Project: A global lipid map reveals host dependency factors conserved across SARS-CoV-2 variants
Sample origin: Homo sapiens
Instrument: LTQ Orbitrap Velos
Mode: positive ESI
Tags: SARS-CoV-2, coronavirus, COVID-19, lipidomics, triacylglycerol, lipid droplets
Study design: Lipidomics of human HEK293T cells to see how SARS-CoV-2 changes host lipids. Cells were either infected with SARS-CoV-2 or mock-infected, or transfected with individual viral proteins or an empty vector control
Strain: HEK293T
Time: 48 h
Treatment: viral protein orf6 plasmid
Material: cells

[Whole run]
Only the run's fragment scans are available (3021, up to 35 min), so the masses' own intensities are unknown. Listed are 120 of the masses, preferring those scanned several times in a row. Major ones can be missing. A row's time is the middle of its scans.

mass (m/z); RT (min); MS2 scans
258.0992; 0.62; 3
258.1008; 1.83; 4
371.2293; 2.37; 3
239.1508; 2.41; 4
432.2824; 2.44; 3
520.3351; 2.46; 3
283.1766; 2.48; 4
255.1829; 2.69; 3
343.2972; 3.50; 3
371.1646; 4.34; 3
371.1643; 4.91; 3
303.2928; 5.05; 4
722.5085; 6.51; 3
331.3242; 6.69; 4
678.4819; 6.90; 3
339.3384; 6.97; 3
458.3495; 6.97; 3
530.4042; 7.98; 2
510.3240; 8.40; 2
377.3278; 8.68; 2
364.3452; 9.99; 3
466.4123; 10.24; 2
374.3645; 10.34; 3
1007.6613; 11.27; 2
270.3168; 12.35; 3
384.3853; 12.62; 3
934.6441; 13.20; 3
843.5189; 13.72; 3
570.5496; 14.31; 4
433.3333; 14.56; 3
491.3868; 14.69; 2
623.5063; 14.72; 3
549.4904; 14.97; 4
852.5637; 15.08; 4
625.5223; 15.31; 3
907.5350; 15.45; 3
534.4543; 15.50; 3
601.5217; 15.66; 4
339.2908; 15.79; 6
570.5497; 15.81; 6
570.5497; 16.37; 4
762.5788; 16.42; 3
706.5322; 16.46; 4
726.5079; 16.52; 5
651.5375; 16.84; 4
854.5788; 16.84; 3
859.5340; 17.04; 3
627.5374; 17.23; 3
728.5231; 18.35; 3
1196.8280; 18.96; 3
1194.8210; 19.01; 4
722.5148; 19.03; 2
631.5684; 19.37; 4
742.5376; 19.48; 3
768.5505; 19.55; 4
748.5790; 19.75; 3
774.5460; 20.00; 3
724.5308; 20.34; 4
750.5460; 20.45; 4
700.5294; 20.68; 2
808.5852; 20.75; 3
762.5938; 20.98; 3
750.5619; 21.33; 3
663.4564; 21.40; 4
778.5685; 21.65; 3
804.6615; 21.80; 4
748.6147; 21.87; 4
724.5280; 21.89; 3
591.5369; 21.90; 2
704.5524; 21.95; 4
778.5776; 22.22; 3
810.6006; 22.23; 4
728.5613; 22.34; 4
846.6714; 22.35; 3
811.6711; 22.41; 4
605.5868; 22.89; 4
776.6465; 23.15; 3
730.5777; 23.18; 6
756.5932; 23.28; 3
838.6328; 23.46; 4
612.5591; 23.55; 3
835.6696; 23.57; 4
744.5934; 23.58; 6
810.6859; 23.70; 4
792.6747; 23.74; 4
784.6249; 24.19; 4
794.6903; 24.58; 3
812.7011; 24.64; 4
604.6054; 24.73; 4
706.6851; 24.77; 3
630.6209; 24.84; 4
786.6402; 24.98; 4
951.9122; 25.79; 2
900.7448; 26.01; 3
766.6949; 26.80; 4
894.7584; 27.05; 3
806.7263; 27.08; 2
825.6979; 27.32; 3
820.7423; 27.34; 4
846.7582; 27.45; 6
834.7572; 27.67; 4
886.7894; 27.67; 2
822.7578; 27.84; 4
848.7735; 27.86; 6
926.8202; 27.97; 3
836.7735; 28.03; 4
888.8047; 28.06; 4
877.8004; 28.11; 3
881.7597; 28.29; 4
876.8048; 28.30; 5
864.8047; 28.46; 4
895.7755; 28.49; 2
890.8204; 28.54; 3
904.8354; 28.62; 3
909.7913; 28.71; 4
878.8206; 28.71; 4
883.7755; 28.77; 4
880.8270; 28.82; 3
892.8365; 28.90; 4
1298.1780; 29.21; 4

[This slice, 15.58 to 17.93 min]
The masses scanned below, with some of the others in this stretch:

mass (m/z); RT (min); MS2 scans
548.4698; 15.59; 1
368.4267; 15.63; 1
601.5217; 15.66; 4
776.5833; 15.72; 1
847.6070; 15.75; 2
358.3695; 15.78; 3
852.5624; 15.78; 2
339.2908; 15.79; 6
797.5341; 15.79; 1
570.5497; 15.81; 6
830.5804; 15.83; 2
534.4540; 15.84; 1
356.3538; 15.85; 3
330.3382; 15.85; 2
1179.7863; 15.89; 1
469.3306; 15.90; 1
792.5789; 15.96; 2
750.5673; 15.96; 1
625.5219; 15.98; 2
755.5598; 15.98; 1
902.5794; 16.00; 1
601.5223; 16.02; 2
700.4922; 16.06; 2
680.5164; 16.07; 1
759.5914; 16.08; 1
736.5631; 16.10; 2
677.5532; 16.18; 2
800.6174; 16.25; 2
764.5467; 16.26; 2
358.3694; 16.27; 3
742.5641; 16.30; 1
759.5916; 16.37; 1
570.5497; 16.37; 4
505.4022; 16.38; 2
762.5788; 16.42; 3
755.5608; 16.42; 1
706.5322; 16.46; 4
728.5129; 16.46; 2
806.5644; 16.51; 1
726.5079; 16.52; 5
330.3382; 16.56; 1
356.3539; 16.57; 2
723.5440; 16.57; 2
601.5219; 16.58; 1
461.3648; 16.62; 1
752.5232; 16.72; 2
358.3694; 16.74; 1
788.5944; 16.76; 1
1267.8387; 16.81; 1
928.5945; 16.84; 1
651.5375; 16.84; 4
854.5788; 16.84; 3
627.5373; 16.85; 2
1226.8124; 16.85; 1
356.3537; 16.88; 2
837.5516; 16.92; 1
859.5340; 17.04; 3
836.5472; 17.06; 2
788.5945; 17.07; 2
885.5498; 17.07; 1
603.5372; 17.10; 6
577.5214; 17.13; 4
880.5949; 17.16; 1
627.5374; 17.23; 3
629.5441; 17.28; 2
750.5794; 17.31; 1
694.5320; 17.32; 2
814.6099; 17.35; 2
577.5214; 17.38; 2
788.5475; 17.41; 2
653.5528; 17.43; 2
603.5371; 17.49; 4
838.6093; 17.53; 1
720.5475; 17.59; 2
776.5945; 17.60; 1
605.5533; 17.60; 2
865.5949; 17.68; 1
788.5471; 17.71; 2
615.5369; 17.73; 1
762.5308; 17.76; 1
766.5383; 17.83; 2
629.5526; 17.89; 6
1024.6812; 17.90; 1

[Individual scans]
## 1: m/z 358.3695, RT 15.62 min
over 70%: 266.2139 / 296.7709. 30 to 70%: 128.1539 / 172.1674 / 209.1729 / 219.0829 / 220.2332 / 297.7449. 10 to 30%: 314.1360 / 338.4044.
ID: Ion formula probably C22H48NO2+. Some main peaks are unassigned, so the spectrum may be mixed.

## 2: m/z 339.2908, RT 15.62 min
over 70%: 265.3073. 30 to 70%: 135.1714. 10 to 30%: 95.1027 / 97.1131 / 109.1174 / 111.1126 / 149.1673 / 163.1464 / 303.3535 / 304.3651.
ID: Composition C21H39O3+; not identified further. This scan alone may not settle the call. Some main peaks are unassigned, so the spectrum may be mixed.

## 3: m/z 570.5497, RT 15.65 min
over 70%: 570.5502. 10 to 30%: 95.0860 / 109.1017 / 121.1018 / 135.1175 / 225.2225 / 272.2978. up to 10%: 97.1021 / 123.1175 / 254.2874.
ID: Low-mass fragments fit 135.1175 C10H15+, 123.1175 C9H15+, 121.1018 C9H13+, 109.1017 C8H13+, 97.1021 C7H13+, 95.0860 C7H11+.

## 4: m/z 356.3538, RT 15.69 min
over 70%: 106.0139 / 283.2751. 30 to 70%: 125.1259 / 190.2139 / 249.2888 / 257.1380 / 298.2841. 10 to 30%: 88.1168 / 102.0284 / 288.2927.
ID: Ion formula probably C22H46NO2+. Some main peaks are unassigned, so the spectrum may be mixed.

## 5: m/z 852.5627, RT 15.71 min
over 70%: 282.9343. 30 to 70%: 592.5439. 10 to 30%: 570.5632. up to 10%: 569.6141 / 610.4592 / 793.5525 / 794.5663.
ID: Ion formula probably C43H83NO13P+. This scan alone may not settle the call.

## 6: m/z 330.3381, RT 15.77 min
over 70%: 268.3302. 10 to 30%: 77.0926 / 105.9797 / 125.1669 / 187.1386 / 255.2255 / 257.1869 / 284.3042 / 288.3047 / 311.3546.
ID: Ion formula probably C20H44NO2+. Some main peaks are unassigned, so the spectrum may be mixed.

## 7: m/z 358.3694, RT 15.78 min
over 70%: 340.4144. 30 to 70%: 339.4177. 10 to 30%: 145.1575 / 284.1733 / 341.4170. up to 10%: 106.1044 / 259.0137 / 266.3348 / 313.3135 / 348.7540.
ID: Ion formula probably C22H48NO2+.

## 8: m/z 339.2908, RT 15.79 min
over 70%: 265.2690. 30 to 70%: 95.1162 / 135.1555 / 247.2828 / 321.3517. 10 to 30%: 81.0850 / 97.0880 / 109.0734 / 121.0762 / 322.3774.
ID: Ion formula probably C21H39O3+. This scan alone may not settle the call. Some main peaks are unassigned, so the spectrum may be mixed.

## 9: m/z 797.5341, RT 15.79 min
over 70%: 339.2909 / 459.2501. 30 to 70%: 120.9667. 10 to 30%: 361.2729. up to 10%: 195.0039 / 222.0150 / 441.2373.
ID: Ion formula probably C42H79NaO10P+.
Assigned peaks:
- m/z 459.2501 C21H41NaO7P+
- m/z 361.2729 C21H38NaO3+
- m/z 339.2909 C21H39O3+
- m/z 195.0039 C3H9NaO6P+

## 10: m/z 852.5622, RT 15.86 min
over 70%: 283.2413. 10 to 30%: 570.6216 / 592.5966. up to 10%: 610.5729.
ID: Ion formula probably C43H83NO13P+. This scan alone may not settle the call.

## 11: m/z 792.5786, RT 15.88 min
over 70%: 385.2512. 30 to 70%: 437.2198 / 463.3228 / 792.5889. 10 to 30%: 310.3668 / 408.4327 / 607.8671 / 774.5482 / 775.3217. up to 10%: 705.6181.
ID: Ion formula probably C42H83NO10P+.
Assigned peaks:
- m/z 385.2512 C21H38O4P+

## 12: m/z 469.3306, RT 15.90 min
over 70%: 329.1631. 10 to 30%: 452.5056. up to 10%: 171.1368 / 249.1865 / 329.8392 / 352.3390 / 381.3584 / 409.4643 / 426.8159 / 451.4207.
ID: Ion formula probably C28H46NaO4+. Another ion of the same compound would help confirm this. Some main peaks are unassigned, so the spectrum may be mixed.

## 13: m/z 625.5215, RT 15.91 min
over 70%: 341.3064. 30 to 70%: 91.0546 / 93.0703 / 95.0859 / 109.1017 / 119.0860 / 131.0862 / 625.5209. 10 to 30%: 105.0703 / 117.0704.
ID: Ion formula probably C41H69O4+.
Assigned peaks:
- m/z 625.5209 C41H69O4+ precursor
- m/z 341.3064 C21H41O3+
- m/z 131.0862 C10H11+
- m/z 119.0860 C9H11+
- m/z 117.0704 C9H9+
- m/z 109.1017 C8H13+
- m/z 105.0703 C8H9+
- m/z 95.0859 C7H11+
- m/z 93.0703 C7H9+
- m/z 91.0546 C7H7+

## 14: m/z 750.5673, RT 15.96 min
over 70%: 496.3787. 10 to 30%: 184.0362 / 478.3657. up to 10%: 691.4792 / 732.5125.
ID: Tentatively the lipid PC 32:0;O (C40H80NO9P, [M+H]+). This scan alone may not settle the call.
Assigned peaks:
- m/z 496.3787 C25H55NO6P+

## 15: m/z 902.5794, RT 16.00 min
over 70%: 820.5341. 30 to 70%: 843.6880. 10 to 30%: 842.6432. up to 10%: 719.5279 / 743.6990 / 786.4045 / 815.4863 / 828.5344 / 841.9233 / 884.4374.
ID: Ion formula probably C47H85NO13P+. This scan alone may not settle the call.

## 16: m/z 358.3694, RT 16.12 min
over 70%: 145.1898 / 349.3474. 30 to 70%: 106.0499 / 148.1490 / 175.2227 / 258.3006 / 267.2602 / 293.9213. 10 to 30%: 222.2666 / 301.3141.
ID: Ion formula probably C22H48NO2+. Some main peaks are unassigned, so the spectrum may be mixed.

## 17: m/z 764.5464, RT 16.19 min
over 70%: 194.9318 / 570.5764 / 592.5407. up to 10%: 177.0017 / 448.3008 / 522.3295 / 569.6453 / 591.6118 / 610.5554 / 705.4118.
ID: Ion formula probably C40H79NO10P+. This scan alone may not settle the call.

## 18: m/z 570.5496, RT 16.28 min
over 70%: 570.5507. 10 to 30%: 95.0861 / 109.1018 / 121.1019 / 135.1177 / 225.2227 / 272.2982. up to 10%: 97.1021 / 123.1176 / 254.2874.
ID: Low-mass fragments fit 135.1177 C10H15+, 123.1176 C9H15+, 121.1019 C9H13+, 109.1018 C8H13+, 97.1021 C7H13+, 95.0861 C7H11+.

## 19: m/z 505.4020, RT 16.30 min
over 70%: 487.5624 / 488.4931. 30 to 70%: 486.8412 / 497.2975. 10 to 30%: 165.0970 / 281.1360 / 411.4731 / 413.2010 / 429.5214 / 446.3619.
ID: Ion formula probably C30H53N2O4+. This scan alone may not settle the call. Some main peaks are unassigned, so the spectrum may be mixed.

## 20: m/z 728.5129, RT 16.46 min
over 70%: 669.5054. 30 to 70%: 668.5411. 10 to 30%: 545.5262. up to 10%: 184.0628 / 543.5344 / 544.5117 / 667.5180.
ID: Ion formula probably C38H74NNaO8P+. What was isolated is the M+2 isotope of that ion.

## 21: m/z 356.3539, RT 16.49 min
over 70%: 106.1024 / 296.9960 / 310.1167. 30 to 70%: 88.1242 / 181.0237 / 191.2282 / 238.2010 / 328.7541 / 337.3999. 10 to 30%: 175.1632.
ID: Ion formula probably C22H46NO2+. Some main peaks are unassigned, so the spectrum may be mixed.

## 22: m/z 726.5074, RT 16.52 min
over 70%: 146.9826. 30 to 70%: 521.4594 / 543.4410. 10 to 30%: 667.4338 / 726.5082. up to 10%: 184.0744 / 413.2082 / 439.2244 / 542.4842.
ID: C38H74NNaO8P+; most likely C38H74NO8P as [M+Na]+. No structure assigned.
Assigned peaks:
- m/z 726.5082 C38H74NNaO8P+ precursor
- m/z 667.4338 C35H65NaO8P+
- m/z 543.4410 C33H60NaO4+
- m/z 521.4594 C33H61O4+
- m/z 439.2244 C21H37NaO6P+
- m/z 146.9826 C2H5NaO4P+

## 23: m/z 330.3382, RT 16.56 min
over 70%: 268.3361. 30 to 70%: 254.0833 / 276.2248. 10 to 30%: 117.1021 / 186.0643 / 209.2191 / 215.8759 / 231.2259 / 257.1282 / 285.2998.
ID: Ion formula probably C20H44NO2+. This scan alone may not settle the call. Some main peaks are unassigned, so the spectrum may be mixed.

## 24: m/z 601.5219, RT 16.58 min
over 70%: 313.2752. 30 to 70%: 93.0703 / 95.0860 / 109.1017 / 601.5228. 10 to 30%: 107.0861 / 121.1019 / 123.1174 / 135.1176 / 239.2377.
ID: Ion formula probably C39H69O4+.
Assigned peaks:
- m/z 601.5228 C39H69O4+ precursor
- m/z 313.2752 C19H37O3+
- m/z 239.2377 C16H31O+
- m/z 135.1176 C10H15+
- m/z 123.1174 C9H15+
- m/z 121.1019 C9H13+
- m/z 109.1017 C8H13+
- m/z 107.0861 C8H11+
- m/z 95.0860 C7H11+
- m/z 93.0703 C7H9+

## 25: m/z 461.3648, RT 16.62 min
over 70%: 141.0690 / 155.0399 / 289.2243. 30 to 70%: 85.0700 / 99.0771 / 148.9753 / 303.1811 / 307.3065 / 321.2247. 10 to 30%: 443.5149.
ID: Composition C29H49O4+; not identified further. This scan alone may not settle the call. Some main peaks are unassigned, so the spectrum may be mixed.

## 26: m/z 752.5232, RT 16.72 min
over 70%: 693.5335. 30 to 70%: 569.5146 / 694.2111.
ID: Composition C40H76NNaO8P+; not identified further. This scan alone may not settle the call.

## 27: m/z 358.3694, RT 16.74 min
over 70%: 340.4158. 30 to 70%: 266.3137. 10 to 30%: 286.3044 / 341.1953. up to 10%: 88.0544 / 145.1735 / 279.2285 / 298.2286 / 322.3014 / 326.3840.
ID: Composition C22H48NO2+; not identified further.

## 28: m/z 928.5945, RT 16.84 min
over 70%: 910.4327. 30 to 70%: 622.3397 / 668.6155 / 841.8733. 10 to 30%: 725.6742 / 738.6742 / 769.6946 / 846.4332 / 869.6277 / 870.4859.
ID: Ion formula probably C49H87NO13P+. This scan alone may not settle the call.

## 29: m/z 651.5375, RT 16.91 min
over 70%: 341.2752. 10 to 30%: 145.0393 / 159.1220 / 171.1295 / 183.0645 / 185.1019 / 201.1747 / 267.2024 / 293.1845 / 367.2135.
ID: Ion formula probably C43H71O4+. This scan alone may not settle the call. Some main peaks are unassigned, so the spectrum may be mixed.

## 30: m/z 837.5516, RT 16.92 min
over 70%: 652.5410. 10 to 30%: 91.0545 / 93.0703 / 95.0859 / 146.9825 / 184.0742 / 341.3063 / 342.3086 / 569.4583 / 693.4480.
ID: Composition C46H79NO10P+; not identified further. What was isolated is the M+1 isotope of that ion.

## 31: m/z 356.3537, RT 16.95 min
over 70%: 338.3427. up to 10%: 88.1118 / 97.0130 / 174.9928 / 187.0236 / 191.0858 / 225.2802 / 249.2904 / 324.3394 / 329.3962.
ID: C22H46NO2+; most likely C22H45NO2 as [M+H]+. No structure assigned.
Assigned peaks:
- m/z 338.3427 C22H44NO+

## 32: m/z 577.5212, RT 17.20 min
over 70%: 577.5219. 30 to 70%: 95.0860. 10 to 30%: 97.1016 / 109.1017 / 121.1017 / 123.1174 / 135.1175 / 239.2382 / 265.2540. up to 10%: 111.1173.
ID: Composition C37H69O4+; not identified further.
Assigned peaks:
- m/z 577.5219 C37H69O4+ precursor
- m/z 265.2540 C18H33O+
- m/z 239.2382 C16H31O+
- m/z 135.1175 C10H15+
- m/z 123.1174 C9H15+
- m/z 121.1017 C9H13+
- m/z 111.1173 C8H15+
- m/z 109.1017 C8H13+
- m/z 97.1016 C7H13+
- m/z 95.0860 C7H11+

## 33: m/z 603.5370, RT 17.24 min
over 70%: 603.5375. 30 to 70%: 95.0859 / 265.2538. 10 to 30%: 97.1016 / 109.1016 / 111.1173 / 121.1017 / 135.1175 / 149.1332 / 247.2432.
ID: C39H71O4+; most likely C39H72O5 as [M+H-H2O]+. No structure assigned. Likely class: Glycerolipids.
Assigned peaks:
- m/z 603.5375 C39H71O4+ precursor
- m/z 265.2538 C18H33O+
- m/z 247.2432 C18H31+
- m/z 149.1332 C11H17+
- m/z 135.1175 C10H15+
- m/z 121.1017 C9H13+
- m/z 111.1173 C8H15+
- m/z 109.1016 C8H13+
- m/z 97.1016 C7H13+
- m/z 95.0859 C7H11+

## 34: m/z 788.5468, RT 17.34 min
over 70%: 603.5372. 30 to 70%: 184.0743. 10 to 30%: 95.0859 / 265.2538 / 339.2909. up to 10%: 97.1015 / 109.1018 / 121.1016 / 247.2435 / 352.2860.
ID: Level 3: PS 36:2 | C42H78NO10P | [M+H]+.
Assigned peaks:
- m/z 603.5372 C39H71O4+
- m/z 352.2860 C21H38NO3+
- m/z 339.2909 C21H39O3+
- m/z 265.2538 C18H33O+
- m/z 247.2435 C18H31+
- m/z 121.1016 C9H13+
- m/z 109.1018 C8H13+
- m/z 97.1015 C7H13+
- m/z 95.0859 C7H11+

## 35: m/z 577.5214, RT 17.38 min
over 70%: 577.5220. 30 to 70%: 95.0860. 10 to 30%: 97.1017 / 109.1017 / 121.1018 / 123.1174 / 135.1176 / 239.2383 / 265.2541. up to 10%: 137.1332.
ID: Composition C37H69O4+; not identified further.
Assigned peaks:
- m/z 577.5220 C37H69O4+ precursor
- m/z 265.2541 C18H33O+
- m/z 239.2383 C16H31O+
- m/z 137.1332 C10H17+
- m/z 135.1176 C10H15+
- m/z 123.1174 C9H15+
- m/z 121.1018 C9H13+
- m/z 109.1017 C8H13+
- m/z 97.1017 C7H13+
- m/z 95.0860 C7H11+

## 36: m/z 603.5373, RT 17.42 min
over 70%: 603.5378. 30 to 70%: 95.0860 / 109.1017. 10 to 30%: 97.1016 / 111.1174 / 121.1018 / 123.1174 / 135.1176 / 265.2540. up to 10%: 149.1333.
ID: C39H71O4+; most likely C39H72O5 as [M+H-H2O]+. No structure assigned.
Assigned peaks:
- m/z 603.5378 C39H71O4+ precursor
- m/z 265.2540 C18H33O+
- m/z 149.1333 C11H17+
- m/z 135.1176 C10H15+
- m/z 123.1174 C9H15+
- m/z 121.1018 C9H13+
- m/z 111.1174 C8H15+
- m/z 109.1017 C8H13+
- m/z 97.1016 C7H13+
- m/z 95.0860 C7H11+

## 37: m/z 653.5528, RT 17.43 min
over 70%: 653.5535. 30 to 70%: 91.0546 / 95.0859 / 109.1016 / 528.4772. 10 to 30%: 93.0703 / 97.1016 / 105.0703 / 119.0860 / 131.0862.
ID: Composition C43H73O4+; not identified further. Likely class: Glycerolipids.
Assigned peaks:
- m/z 653.5535 C43H73O4+ precursor
- m/z 131.0862 C10H11+
- m/z 119.0860 C9H11+
- m/z 109.1016 C8H13+
- m/z 105.0703 C8H9+
- m/z 97.1016 C7H13+
- m/z 95.0859 C7H11+
- m/z 93.0703 C7H9+
- m/z 91.0546 C7H7+

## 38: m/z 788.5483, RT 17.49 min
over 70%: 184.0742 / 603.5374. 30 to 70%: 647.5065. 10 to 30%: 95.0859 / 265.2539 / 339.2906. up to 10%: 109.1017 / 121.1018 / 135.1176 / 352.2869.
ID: PS 36:2, C42H78NO10P, [M+H]+; phosphatidylserine by its class-specific fragments.
Assigned peaks:
- m/z 647.5065 C39H70NO4P+•
- m/z 603.5374 C39H71O4+
- m/z 352.2869 C21H38NO3+
- m/z 339.2906 C21H39O3+
- m/z 265.2539 C18H33O+
- m/z 135.1176 C10H15+
- m/z 121.1018 C9H13+
- m/z 109.1017 C8H13+
- m/z 95.0859 C7H11+

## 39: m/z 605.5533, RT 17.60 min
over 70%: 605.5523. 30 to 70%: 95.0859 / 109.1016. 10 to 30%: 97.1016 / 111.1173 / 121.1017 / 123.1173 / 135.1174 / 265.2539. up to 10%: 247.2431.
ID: C39H73O4+; most likely C39H74O5 as [M+H-H2O]+. No structure assigned.
Assigned peaks:
- m/z 605.5523 C39H73O4+ precursor
- m/z 265.2539 C18H33O+
- m/z 247.2431 C18H31+
- m/z 135.1174 C10H15+
- m/z 123.1173 C9H15+
- m/z 121.1017 C9H13+
- m/z 111.1173 C8H15+
- m/z 109.1016 C8H13+
- m/z 97.1016 C7H13+
- m/z 95.0859 C7H11+

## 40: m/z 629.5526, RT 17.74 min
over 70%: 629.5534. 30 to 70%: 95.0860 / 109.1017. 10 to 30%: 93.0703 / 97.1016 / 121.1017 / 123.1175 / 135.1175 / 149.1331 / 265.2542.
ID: Ion formula probably C41H73O4+.
Assigned peaks:
- m/z 629.5534 C41H73O4+ precursor
- m/z 265.2542 C18H33O+
- m/z 149.1331 C11H17+
- m/z 135.1175 C10H15+
- m/z 123.1175 C9H15+
- m/z 121.1017 C9H13+
- m/z 109.1017 C8H13+
- m/z 97.1016 C7H13+
- m/z 95.0860 C7H11+
- m/z 93.0703 C7H9+

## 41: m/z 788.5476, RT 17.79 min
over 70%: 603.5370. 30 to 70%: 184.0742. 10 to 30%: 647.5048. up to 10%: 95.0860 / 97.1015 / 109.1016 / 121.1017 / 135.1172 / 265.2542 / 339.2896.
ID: Level 3: PS 36:2 | C42H78NO10P | [M+H]+.
Assigned peaks:
- m/z 647.5048 C36H72O7P+
- m/z 603.5370 C39H71O4+
- m/z 265.2542 C18H33O+
- m/z 135.1172 C10H15+
- m/z 121.1017 C9H13+
- m/z 109.1016 C8H13+
- m/z 97.1015 C7H13+
- m/z 95.0860 C7H11+

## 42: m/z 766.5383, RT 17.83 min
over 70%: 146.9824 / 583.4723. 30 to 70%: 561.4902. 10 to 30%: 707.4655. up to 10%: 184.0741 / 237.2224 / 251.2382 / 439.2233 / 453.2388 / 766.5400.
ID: C41H78NNaO8P+; most likely C41H78NO8P as [M+Na]+. No structure assigned. Likely class: Glycerophospholipids.
Assigned peaks:
- m/z 766.5400 C41H78NNaO8P+ precursor
- m/z 707.4655 C38H69NaO8P+
- m/z 561.4902 C36H65O4+
- m/z 146.9824 C2H5NaO4P+

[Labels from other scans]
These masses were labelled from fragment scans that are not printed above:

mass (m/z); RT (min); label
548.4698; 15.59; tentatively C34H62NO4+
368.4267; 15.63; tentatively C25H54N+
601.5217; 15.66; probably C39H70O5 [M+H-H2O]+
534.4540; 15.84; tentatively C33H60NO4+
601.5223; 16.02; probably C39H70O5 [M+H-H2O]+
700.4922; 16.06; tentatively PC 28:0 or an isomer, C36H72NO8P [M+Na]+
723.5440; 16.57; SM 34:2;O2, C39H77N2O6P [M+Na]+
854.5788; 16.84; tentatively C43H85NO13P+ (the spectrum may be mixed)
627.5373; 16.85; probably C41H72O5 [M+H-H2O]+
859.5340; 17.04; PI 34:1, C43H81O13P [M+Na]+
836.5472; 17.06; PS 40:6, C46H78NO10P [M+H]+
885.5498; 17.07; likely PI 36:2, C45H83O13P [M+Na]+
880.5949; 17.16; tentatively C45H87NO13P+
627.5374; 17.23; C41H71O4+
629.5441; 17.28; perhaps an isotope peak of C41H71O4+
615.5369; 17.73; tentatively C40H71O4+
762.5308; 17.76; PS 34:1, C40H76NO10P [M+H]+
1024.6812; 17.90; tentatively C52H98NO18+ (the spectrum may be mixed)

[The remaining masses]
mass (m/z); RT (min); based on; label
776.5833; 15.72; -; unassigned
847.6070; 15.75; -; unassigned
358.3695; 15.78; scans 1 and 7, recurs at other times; tentatively C22H48NO2+ (the spectrum may be mixed) (perhaps background, or a peak's tail)
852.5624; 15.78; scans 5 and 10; tentatively C43H83NO13P+
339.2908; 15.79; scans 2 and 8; probably C21H39O3+ (the spectrum may be mixed)
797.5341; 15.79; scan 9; tentatively C42H79NaO10P+
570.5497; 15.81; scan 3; unassigned
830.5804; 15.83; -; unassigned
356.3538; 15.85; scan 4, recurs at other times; tentatively C22H46NO2+ (the spectrum may be mixed) (perhaps background, or a peak's tail)
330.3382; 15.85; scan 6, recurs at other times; tentatively C20H44NO2+ (the spectrum may be mixed) (perhaps background, or a peak's tail)
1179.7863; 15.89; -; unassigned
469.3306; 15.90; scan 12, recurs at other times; tentatively C28H46NaO4+ (the spectrum may be mixed) (perhaps background, or a peak's tail)
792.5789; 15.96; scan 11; tentatively C42H83NO10P+
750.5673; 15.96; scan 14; tentatively PC 32:0;O, C40H80NO9P [M+H]+
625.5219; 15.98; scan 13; tentatively C41H69O4+
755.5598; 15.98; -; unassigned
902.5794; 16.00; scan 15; tentatively C47H85NO13P+
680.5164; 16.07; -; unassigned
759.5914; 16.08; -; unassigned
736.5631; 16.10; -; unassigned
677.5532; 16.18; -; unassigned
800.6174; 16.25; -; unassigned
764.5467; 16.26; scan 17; tentatively C40H79NO10P+
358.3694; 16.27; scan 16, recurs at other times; tentatively C22H48NO2+ (the spectrum may be mixed) (perhaps background, or a peak's tail)
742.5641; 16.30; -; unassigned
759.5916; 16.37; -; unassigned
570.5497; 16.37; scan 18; unassigned
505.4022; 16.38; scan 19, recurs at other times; tentatively C30H53N2O4+ (the spectrum may be mixed) (perhaps background, or a peak's tail)
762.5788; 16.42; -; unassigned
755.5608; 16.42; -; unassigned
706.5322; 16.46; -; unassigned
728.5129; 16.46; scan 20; perhaps an isotope peak of C38H74NNaO8P+
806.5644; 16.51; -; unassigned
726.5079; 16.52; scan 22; probably C38H74NO8P [M+Na]+
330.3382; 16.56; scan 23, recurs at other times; tentatively C20H44NO2+ (the spectrum may be mixed) (perhaps background, or a peak's tail)
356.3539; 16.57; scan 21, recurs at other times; tentatively C22H46NO2+ (the spectrum may be mixed) (perhaps background, or a peak's tail)
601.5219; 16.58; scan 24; tentatively C39H69O4+
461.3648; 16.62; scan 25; probably C29H49O4+ (the spectrum may be mixed)
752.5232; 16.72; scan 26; probably C40H76NNaO8P+
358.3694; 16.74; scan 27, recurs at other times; probably C22H48NO2+ (perhaps background, or a peak's tail)
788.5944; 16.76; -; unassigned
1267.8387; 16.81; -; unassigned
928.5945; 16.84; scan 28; tentatively C49H87NO13P+
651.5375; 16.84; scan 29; tentatively C43H71O4+ (the spectrum may be mixed)
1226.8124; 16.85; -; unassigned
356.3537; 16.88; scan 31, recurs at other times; probably C22H45NO2 [M+H]+ (perhaps background, or a peak's tail)
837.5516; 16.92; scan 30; perhaps an isotope peak of C46H79NO10P+
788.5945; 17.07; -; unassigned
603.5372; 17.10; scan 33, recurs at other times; probably C39H72O5 [M+H-H2O]+ (perhaps background, or a peak's tail)
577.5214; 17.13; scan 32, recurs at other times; C37H69O4+ (perhaps background, or a peak's tail)
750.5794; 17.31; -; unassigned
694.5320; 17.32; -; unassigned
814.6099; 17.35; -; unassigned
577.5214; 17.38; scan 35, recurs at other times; C37H69O4+ (perhaps background, or a peak's tail)
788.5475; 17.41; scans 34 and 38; PS 36:2, C42H78NO10P [M+H]+
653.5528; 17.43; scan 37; C43H73O4+
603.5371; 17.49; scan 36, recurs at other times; probably C39H72O5 [M+H-H2O]+ (perhaps background, or a peak's tail)
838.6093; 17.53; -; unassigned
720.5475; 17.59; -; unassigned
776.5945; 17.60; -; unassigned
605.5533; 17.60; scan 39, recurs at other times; probably C39H74O5 [M+H-H2O]+ (perhaps background, or a peak's tail)
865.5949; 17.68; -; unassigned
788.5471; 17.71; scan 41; PS 36:2, C42H78NO10P [M+H]+
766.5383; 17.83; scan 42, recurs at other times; probably C41H78NO8P [M+Na]+ (perhaps background, or a peak's tail)
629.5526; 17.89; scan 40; tentatively C41H73O4+